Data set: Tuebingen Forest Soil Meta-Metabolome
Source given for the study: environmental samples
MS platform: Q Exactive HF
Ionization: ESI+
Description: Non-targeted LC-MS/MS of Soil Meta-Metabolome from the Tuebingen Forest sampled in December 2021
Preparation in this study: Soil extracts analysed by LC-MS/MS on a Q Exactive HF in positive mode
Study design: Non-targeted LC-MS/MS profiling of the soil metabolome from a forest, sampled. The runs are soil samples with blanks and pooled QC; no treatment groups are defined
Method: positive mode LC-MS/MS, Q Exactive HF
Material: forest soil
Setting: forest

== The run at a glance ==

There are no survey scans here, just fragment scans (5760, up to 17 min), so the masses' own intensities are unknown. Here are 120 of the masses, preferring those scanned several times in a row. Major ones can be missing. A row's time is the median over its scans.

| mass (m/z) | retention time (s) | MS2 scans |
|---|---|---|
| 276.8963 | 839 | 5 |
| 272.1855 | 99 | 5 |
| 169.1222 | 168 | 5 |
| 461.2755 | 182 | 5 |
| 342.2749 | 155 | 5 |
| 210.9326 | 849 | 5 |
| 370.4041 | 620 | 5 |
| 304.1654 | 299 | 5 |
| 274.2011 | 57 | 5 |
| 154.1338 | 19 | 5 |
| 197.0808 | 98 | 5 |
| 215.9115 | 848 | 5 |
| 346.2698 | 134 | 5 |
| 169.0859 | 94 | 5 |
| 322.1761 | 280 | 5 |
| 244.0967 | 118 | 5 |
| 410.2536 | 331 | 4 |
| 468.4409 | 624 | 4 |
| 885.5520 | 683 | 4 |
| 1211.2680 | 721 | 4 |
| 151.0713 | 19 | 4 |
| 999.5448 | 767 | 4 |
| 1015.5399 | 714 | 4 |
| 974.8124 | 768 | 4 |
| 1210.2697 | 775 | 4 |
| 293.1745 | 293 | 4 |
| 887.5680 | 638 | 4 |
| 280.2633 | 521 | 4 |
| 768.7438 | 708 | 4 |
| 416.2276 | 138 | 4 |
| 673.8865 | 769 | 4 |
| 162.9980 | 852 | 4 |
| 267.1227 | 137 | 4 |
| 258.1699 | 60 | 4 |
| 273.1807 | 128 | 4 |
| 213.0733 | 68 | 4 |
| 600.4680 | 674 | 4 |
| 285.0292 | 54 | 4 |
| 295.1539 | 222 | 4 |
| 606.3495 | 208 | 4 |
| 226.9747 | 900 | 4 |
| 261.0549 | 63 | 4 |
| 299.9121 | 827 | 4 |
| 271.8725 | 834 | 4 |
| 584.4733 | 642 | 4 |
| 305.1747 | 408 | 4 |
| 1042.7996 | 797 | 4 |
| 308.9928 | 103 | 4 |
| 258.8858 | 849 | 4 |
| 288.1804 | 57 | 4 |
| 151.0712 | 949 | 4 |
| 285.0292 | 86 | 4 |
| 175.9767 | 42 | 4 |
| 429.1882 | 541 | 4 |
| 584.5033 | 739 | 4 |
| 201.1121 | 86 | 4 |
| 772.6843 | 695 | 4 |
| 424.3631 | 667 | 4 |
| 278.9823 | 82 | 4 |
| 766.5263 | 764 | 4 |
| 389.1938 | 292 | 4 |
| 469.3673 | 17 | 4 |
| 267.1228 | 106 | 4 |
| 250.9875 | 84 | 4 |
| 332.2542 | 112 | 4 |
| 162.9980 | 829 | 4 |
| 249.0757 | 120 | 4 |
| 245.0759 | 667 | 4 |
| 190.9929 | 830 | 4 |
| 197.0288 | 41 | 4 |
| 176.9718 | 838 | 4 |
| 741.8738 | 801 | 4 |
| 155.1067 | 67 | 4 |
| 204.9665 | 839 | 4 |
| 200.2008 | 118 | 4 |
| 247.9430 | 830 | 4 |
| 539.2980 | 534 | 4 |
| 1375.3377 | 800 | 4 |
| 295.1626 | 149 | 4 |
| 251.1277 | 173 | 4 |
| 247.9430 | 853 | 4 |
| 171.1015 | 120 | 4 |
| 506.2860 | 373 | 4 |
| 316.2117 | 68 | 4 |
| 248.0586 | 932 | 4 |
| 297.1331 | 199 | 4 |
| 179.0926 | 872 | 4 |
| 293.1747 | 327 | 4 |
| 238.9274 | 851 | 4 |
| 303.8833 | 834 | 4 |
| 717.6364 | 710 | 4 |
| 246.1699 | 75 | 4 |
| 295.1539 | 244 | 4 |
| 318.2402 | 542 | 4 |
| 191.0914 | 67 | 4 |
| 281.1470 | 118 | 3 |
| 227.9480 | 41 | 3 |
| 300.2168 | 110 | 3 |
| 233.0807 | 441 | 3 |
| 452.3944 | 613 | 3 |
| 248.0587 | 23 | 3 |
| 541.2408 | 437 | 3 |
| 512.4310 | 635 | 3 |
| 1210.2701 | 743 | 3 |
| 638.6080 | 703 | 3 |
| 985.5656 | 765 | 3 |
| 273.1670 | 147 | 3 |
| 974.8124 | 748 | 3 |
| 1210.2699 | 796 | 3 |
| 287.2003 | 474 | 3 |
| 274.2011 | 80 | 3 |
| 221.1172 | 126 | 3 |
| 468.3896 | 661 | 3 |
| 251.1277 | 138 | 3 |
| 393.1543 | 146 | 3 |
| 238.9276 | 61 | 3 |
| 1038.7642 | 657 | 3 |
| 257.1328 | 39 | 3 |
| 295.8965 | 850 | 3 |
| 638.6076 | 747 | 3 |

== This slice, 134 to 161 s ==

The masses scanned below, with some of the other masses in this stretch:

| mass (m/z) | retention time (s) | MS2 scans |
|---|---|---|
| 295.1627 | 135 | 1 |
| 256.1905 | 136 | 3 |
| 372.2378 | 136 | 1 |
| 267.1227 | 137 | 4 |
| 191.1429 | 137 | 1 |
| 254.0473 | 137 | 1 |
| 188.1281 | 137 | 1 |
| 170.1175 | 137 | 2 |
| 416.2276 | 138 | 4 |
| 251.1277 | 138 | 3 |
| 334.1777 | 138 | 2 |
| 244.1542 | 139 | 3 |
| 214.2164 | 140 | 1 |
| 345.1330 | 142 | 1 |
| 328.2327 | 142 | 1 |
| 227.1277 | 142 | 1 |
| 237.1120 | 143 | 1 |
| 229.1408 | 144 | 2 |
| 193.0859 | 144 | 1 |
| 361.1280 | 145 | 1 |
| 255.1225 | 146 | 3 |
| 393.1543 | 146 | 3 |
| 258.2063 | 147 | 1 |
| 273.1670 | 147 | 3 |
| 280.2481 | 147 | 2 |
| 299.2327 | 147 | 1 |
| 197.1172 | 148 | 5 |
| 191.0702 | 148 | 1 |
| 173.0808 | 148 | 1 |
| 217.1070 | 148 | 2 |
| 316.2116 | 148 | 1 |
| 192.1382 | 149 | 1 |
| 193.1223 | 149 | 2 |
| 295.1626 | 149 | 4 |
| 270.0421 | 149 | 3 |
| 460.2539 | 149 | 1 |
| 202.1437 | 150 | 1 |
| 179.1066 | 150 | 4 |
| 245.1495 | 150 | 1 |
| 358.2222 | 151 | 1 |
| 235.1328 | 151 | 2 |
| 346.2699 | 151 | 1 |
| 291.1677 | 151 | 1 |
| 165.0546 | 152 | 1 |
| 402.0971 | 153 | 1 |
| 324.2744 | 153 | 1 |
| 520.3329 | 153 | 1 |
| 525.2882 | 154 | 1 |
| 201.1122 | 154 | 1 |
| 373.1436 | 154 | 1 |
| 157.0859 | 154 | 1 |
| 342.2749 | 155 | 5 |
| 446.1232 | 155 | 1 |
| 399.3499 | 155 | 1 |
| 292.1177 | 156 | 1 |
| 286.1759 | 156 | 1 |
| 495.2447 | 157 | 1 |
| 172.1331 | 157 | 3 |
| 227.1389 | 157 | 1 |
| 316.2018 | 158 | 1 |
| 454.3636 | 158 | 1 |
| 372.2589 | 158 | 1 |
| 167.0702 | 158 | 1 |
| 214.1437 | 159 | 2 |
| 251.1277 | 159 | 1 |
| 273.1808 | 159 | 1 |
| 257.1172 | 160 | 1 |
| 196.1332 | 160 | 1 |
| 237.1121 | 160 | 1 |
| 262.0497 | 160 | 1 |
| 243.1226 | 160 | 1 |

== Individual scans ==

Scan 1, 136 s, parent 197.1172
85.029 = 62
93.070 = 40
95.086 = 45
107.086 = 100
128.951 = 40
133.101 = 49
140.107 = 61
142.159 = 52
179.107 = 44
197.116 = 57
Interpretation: Ion C11H17O3+, likely [M+H]+ of C11H16O3; structure open. (p = 0.83).
Peaks:
197.116 C11H17O3+ precursor
179.107 C11H15O2+ loss of H2O
107.086 C8H11+ loss of C3H6O3
95.086 C7H11+ loss of C4H6O3
93.070 C7H9+ loss of C4H8O3
85.029 C4H5O2+ loss of C7H12O

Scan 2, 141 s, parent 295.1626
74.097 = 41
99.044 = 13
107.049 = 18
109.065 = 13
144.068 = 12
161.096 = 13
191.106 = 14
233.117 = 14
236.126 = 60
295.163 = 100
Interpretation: Composition C13H24N2NaO4+; not identified further. Another ion of the same compound would help confirm this. (p = 0.94).
Peaks:
295.163 C13H24N2NaO4+ precursor
236.126 C11H19NNaO3+ loss of C2H5NO
191.106 C12H15O2+
161.096 C11H13O+
144.068 C9H8N2+•
109.065 C7H9O+ loss of C6H15N2NaO3
107.049 C7H7O+
99.044 C5H7O2+ loss of C8H17N2NaO2
74.097 C4H12N+

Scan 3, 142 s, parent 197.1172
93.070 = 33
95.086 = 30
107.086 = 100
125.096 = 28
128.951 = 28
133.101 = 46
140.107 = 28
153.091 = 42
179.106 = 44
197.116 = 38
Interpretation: Composition C11H17O3+; not identified further. (p = 1.00).
Peaks:
197.116 C11H17O3+ precursor
179.106 C11H15O2+ loss of H2O
153.091 C9H13O2+ loss of C2H4O
125.096 C8H13O+ loss of C3H4O2
107.086 C8H11+ loss of C3H6O3
95.086 C7H11+ loss of C4H6O3
93.070 C7H9+ loss of C4H8O3

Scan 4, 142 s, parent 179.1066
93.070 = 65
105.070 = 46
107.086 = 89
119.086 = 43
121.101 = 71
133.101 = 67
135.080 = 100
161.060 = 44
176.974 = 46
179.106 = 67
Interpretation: Composition C11H15O2+; not identified further. (p = 1.00).
Peaks:
179.106 C11H15O2+ precursor
119.086 C9H11+ loss of C2H4O2
107.086 C8H11+ loss of C3H4O2
105.070 C8H9+ loss of C3H6O2
93.070 C7H9+ loss of C4H6O2

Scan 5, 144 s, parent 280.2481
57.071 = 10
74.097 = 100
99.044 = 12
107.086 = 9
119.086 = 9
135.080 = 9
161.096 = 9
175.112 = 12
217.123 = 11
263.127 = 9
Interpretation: Best ion formula, uncertain: C14H34NO4+. This spectrum alone may not be enough to confirm it. (p = 0.54).
Peaks:
119.086 C9H11+
107.086 C8H11+
99.044 C5H7O2+
57.071 C4H9+

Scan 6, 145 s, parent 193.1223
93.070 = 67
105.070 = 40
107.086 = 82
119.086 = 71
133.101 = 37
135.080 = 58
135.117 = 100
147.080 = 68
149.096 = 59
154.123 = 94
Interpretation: Composition C12H17O2+; not identified further. (p = 1.00).
Peaks:
135.117 C10H15+ loss of C2H2O2
119.086 C9H11+ loss of C3H6O2
107.086 C8H11+ loss of C4H6O2
105.070 C8H9+ loss of C4H8O2
93.070 C7H9+ loss of C5H8O2

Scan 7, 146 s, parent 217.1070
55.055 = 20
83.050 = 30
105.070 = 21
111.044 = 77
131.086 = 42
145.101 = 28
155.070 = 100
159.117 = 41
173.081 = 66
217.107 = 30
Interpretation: Best ion formula, uncertain: C10H17O5+. (p = 0.75).
Peaks:
217.107 C10H17O5+ precursor
173.081 C8H13O4+ loss of C2H4O
155.070 C8H11O3+ loss of C2H6O2
111.044 C6H7O2+ loss of C4H10O3
105.070 C8H9+
83.050 C5H7O+ loss of C5H10O4
55.055 C4H7+ loss of C6H10O5

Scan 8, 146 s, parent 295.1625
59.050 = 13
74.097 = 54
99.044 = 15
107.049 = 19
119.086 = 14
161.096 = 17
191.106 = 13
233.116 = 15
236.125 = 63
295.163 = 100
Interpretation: Composition C13H24N2NaO4+; not identified further. Another ion of the same compound would help confirm this. (p = 0.96).
Peaks:
295.163 C13H24N2NaO4+ precursor
236.125 C11H19NNaO3+ loss of C2H5NO
191.106 C12H15O2+
161.096 C11H13O+
119.086 C9H11+
107.049 C7H7O+
99.044 C5H7O2+ loss of C8H17N2NaO2
74.097 C4H12N+
59.050 C3H7O+

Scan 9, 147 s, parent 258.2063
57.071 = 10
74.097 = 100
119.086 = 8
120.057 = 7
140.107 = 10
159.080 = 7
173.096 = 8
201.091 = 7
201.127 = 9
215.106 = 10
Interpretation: Ion C14H28NO3+, likely [M+H]+ of C14H27NO3; structure open. (p = 0.75).
Chance of each structure for C14H27NO3 [M+H]+:
CCCCCC(O)C1(O)CCC(=O)N1CC(C)C (in silico) 0.09
10-(butylamino)-10-oxodecanoic acid, CCCCNC(=O)CCCCCCCCC(=O)O 0.07
other 0.84
Peaks:
140.107 C8H14NO+ loss of C6H14O2
119.086 C9H11+
74.097 C4H12N+ loss of C10H16O3
57.071 C4H9+

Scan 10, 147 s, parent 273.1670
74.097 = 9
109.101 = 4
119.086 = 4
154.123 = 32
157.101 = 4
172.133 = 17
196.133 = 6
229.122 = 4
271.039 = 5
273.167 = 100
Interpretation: Composition C12H26NaO5+; not identified further. Another ion of the same compound would help confirm this.

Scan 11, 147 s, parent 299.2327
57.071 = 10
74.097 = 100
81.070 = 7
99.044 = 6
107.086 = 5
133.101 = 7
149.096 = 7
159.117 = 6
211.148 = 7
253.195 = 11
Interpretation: Composition C16H31N2O3+; not identified further. Another ion of the same compound would help confirm this. (p = 0.90).
Peaks:
107.086 C8H11+ loss of C8H20N2O3
99.044 C5H7O2+
81.070 C6H9+
74.097 C4H12N+
57.071 C4H9+

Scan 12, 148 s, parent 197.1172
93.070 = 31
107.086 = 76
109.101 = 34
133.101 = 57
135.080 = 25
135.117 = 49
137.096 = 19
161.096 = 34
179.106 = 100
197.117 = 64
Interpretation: Likely Loliolide, CC1(C)CC(O)CC2(C)OC(=O)C=C12 (C11H16O3, [M+H]+). (p = 0.80). Likely class: Benzofurans.
Chance of each structure for C11H16O3 [M+H]+:
Loliolide, CC1(C)CC(O)CC2(C)OC(=O)C=C12 0.80
other 0.20
Peaks:
197.117 C11H17O3+ precursor
179.106 C11H15O2+ loss of H2O
161.096 C11H13O+ loss of 2 H2O
137.096 C9H13O+ loss of C2H4O2
135.117 C10H15+ loss of CH2O3
109.101 C8H13+ loss of C3H4O3
107.086 C8H11+ loss of C3H6O3
93.070 C7H9+ loss of C4H8O3

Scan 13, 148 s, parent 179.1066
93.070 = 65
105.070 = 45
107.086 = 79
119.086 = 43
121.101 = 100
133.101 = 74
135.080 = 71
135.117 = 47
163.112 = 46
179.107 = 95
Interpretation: Composition C11H15O2+; not identified further. (p = 1.00).
Peaks:
179.107 C11H15O2+ precursor
135.117 C10H15+ loss of CO2
119.086 C9H11+ loss of C2H4O2
107.086 C8H11+ loss of C3H4O2
105.070 C8H9+ loss of C3H6O2
93.070 C7H9+ loss of C4H6O2

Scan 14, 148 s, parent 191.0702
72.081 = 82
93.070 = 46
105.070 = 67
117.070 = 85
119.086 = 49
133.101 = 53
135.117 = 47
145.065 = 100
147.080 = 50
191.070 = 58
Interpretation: Composition C11H11O3+; not identified further. (p = 1.00).
Peaks:
191.070 C11H11O3+ precursor
145.065 C10H9O+ loss of CH2O2
119.086 C9H11+ loss of C2O3
117.070 C9H9+ loss of C2H2O3
105.070 C8H9+ loss of C3H2O3
93.070 C7H9+ loss of C4H2O3

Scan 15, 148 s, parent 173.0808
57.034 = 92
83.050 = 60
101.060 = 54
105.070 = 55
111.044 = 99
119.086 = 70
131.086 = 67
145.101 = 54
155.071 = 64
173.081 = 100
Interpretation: Ion C8H13O4+, likely [M+H]+ of C8H12O4; structure open.

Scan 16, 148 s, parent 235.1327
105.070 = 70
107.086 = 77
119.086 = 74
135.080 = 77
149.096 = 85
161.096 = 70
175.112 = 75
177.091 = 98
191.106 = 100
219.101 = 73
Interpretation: Ion C14H19O3+, likely [M+H]+ of C14H18O3; structure open. (p = 0.85).
Peaks:
219.101 C13H15O3+ loss of CH4
191.106 C12H15O2+ loss of C2H4O
177.091 C11H13O2+ loss of C3H6O
175.112 C12H15O+ loss of C2H4O2
161.096 C11H13O+ loss of C3H6O2
119.086 C9H11+ loss of C5H8O3
107.086 C8H11+ loss of C6H8O3
105.070 C8H9+ loss of C6H10O3

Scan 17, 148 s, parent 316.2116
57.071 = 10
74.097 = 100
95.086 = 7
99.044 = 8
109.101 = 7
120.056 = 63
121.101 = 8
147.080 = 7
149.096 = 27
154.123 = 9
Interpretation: Best ion formula, uncertain: C16H30NO5+. (p = 0.88).
Peaks:
154.123 C9H16NO+ loss of C7H14O4
109.101 C8H13+
99.044 C5H7O2+
95.086 C7H11+
57.071 C4H9+

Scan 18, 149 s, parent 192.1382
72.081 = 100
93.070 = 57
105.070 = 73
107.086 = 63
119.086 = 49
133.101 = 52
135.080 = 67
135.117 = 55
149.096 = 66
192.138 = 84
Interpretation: Ion C12H18NO+, likely [M+H]+ of C12H17NO; structure open. (p = 0.83).
Peaks:
192.138 C12H18NO+ precursor
135.117 C10H15+ loss of C2H3NO
119.086 C9H11+ loss of C3H7NO
107.086 C8H11+ loss of C4H7NO
105.070 C8H9+ loss of C4H9NO
93.070 C7H9+ loss of C5H9NO
72.081 C4H10N+ loss of C8H8O

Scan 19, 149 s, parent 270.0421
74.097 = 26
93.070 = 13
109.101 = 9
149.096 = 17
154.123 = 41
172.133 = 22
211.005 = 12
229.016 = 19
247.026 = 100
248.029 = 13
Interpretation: By mass alone: 93.070 C7H9+.

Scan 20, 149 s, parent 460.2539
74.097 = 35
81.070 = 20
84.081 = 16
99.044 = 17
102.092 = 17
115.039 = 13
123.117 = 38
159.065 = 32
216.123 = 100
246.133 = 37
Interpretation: Ion C22H38NO9+, likely [M+H]+ of C22H37NO9; structure open. (p = 0.80).
Chance of each structure for C22H37NO9 [M+H]+:
COC(=O)CCC(=O)OC1CC(C)(C)N(CCOC(=O)CCC(=O)OCCO)C(C)(C)C1 (in silico) 0.20
other 0.80
Peaks:
246.133 C11H20NO5+
216.123 C10H18NO4+
159.065 C7H11O4+
123.117 C9H15+
115.039 C5H7O3+
102.092 C5H12NO+
99.044 C5H7O2+
84.081 C5H10N+
81.070 C6H9+
74.097 C4H12N+

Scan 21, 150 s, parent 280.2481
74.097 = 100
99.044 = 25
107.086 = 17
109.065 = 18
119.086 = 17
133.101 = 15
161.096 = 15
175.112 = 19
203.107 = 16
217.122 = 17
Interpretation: Best ion formula, uncertain: C14H34NO4+. This spectrum alone may not be enough to confirm it.

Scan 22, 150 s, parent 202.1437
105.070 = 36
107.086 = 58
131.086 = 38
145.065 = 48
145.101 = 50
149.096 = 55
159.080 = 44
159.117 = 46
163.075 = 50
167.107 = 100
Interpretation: Composition C10H20NO3+; not identified further.

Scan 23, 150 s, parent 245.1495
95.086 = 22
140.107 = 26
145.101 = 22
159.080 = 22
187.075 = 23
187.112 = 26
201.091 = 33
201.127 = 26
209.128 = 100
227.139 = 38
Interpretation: Best ion formula, uncertain: C11H21N2O4+.

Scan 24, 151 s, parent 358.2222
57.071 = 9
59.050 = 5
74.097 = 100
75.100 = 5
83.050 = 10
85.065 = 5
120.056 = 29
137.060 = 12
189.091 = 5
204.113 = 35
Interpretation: Best ion formula, uncertain: C18H32NO6+. (p = 0.57).
Peaks:
189.091 C12H13O2+
137.060 C8H9O2+
85.065 C5H9O+
83.050 C5H7O+
74.097 C4H12N+
59.050 C3H7O+
57.071 C4H9+

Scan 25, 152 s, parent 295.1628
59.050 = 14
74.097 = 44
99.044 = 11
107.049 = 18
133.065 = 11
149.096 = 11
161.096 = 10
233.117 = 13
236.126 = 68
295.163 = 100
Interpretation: Composition C13H24N2NaO4+; not identified further. Another ion of the same compound would help confirm this. (p = 0.94).
Peaks:
295.163 C13H24N2NaO4+ precursor
236.126 C11H19NNaO3+ loss of C2H5NO
161.096 C11H13O+
133.065 C9H9O+
107.049 C7H7O+
99.044 C5H7O2+ loss of C8H17N2NaO2
74.097 C4H12N+
59.050 C3H7O+

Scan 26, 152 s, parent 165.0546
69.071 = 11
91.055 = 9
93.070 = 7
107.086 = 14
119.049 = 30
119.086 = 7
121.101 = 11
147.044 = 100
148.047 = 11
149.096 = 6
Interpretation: Composition C9H9O3+; not identified further. (p = 1.00).
Peaks:
147.044 C9H7O2+ loss of H2O
119.049 C8H7O+ loss of CH2O2
93.070 C7H9+ loss of C2O3
91.055 C7H7+ loss of C2H2O3

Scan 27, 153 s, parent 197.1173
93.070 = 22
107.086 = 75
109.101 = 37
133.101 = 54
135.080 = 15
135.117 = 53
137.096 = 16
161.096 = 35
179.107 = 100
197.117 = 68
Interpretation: [M+H]+ of C11H16O3. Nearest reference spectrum Loliolide, CC1(C)CC(O)CC2(C)OC(=O)C=C12; the fit is partial, so an isomer is as likely. Compound class: Benzofurans.
Peaks:
197.117 C11H17O3+ precursor
179.107 C11H15O2+ loss of H2O
161.096 C11H13O+ loss of 2 H2O
137.096 C9H13O+ loss of C2H4O2
135.117 C10H15+ loss of CH2O3
109.101 C8H13+ loss of C3H4O3
107.086 C8H11+ loss of C3H6O3
93.070 C7H9+ loss of C4H8O3

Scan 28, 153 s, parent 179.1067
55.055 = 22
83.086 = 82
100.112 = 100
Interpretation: Composition C11H15O2+; not identified further. (p = 0.99).
Peaks:
83.086 C6H11+ loss of C5H4O2
55.055 C4H7+ loss of C7H8O2

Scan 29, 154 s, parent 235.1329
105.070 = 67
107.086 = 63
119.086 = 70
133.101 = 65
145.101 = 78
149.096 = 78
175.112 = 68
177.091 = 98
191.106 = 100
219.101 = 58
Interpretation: Ion C14H19O3+, likely [M+H]+ of C14H18O3; structure open. (p = 0.85).
Peaks:
219.101 C13H15O3+ loss of CH4
191.106 C12H15O2+ loss of C2H4O
177.091 C11H13O2+ loss of C3H6O
175.112 C12H15O+ loss of C2H4O2
119.086 C9H11+ loss of C5H8O3
107.086 C8H11+ loss of C6H8O3
105.070 C8H9+ loss of C6H10O3

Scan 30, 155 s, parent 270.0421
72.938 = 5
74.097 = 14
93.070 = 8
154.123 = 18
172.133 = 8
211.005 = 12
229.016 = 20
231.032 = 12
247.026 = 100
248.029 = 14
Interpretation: By mass alone: 93.070 C7H9+.

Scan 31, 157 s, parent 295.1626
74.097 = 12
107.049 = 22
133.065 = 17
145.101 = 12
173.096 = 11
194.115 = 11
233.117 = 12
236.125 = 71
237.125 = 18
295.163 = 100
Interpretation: Composition C13H24N2NaO4+; not identified further. Another ion of the same compound would help confirm this. (p = 0.92).
Peaks:
295.163 C13H24N2NaO4+ precursor
236.125 C11H19NNaO3+ loss of C2H5NO
194.115 C9H17NNaO2+ loss of C4H7NO2
173.096 C12H13O+
133.065 C9H9O+
107.049 C7H7O+
74.097 C4H12N+

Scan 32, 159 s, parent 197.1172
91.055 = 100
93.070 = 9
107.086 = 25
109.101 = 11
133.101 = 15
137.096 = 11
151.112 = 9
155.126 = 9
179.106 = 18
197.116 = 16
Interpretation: Composition C11H17O3+; not identified further. (p = 1.00).
Peaks:
197.116 C11H17O3+ precursor
179.106 C11H15O2+ loss of H2O
151.112 C10H15O+ loss of CH2O2
137.096 C9H13O+ loss of C2H4O2
109.101 C8H13+ loss of C3H4O3
107.086 C8H11+ loss of C3H6O3
93.070 C7H9+ loss of C4H8O3
91.055 C7H7+ loss of C4H10O3

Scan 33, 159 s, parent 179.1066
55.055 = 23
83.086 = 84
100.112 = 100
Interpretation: Composition C11H15O2+; not identified further. (p = 0.99).
Peaks:
83.086 C6H11+ loss of C5H4O2
55.055 C4H7+ loss of C7H8O2

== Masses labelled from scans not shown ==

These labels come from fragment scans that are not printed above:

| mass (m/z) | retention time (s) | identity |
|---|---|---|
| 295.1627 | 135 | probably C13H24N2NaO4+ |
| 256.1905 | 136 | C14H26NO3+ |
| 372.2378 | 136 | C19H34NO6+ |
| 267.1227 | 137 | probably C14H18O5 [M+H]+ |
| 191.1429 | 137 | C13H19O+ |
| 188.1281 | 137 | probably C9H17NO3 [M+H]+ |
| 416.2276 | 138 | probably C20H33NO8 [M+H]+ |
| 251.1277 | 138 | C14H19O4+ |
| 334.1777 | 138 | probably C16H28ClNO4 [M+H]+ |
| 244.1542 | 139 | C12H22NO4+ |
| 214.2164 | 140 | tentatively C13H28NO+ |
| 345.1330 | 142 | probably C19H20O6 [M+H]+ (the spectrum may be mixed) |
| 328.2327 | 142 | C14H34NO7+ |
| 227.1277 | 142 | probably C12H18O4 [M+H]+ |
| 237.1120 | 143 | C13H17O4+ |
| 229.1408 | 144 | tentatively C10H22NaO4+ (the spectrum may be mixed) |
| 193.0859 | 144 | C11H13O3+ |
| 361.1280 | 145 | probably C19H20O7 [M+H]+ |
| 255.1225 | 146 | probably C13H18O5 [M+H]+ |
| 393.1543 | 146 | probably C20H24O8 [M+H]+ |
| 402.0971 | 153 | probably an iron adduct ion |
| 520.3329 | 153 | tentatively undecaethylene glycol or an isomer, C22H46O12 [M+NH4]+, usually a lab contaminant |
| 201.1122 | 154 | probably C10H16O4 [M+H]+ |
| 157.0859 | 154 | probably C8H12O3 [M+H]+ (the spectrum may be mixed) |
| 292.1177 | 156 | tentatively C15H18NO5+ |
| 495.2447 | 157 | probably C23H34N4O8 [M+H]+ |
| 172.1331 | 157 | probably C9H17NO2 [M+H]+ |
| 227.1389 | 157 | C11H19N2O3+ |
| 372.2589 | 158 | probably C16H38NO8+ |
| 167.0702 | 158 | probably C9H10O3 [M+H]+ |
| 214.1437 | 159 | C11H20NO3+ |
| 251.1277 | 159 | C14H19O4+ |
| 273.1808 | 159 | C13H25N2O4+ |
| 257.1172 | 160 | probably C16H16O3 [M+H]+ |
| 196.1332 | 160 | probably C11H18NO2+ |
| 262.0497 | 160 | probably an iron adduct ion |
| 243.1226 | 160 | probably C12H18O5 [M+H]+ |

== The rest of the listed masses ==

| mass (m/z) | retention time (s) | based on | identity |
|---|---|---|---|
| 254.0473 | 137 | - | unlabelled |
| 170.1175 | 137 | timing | probably [M+H-H2O]+ of the molecule that gives 188.1281 (C9H17NO3) |
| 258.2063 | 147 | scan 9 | probably C14H27NO3 [M+H]+ |
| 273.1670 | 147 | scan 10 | probably C12H26NaO5+ |
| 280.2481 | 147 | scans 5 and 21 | tentatively C14H34NO4+ |
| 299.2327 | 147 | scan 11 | probably C16H31N2O3+ |
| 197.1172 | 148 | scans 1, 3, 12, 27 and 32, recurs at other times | likely Loliolide, C11H16O3 [M+H]+ (perhaps background, or a peak's tail) |
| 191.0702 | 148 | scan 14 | C11H11O3+ |
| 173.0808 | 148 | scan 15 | probably C8H12O4 [M+H]+ |
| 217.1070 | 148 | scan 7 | tentatively C10H17O5+ |
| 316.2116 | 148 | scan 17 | tentatively C16H30NO5+ |
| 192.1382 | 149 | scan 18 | probably C12H17NO [M+H]+ |
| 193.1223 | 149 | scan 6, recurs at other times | C12H17O2+ (perhaps background, or a peak's tail) |
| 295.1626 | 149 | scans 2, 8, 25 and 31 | probably C13H24N2NaO4+ |
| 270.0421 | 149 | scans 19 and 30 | unlabelled |
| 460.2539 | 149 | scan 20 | probably C22H37NO9 [M+H]+ |
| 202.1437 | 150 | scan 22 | probably C10H20NO3+ |
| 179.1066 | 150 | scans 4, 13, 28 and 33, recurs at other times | C11H15O2+ (perhaps background, or a peak's tail) |
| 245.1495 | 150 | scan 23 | tentatively C11H21N2O4+ |
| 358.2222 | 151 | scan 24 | tentatively C18H32NO6+ |
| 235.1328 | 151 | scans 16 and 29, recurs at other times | probably C14H18O3 [M+H]+ (perhaps background, or a peak's tail) |
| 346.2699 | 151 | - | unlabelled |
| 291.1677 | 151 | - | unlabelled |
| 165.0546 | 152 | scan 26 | C9H9O3+ |
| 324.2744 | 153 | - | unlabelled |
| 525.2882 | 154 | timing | probably [M+Na]+ of the molecule that gives 520.3329 (tentatively undecaethylene glycol or an isomer), usually a lab contaminant |
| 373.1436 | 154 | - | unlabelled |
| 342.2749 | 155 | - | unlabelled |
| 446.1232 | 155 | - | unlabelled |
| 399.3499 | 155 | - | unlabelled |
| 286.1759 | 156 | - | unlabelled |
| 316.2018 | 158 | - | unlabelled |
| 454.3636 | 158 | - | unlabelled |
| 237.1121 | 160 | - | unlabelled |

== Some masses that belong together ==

- At 137 s, 2 masses probably come from one molecule, C9H17NO3: 188.1281 [M+H]+ and 170.1175 [M+H-H2O]+.
- At 153 s, 2 masses probably come from one molecule, tentatively undecaethylene glycol or an isomer (C22H46O12), usually a lab contaminant: 520.3329 [M+NH4]+ and 525.2882 [M+Na]+.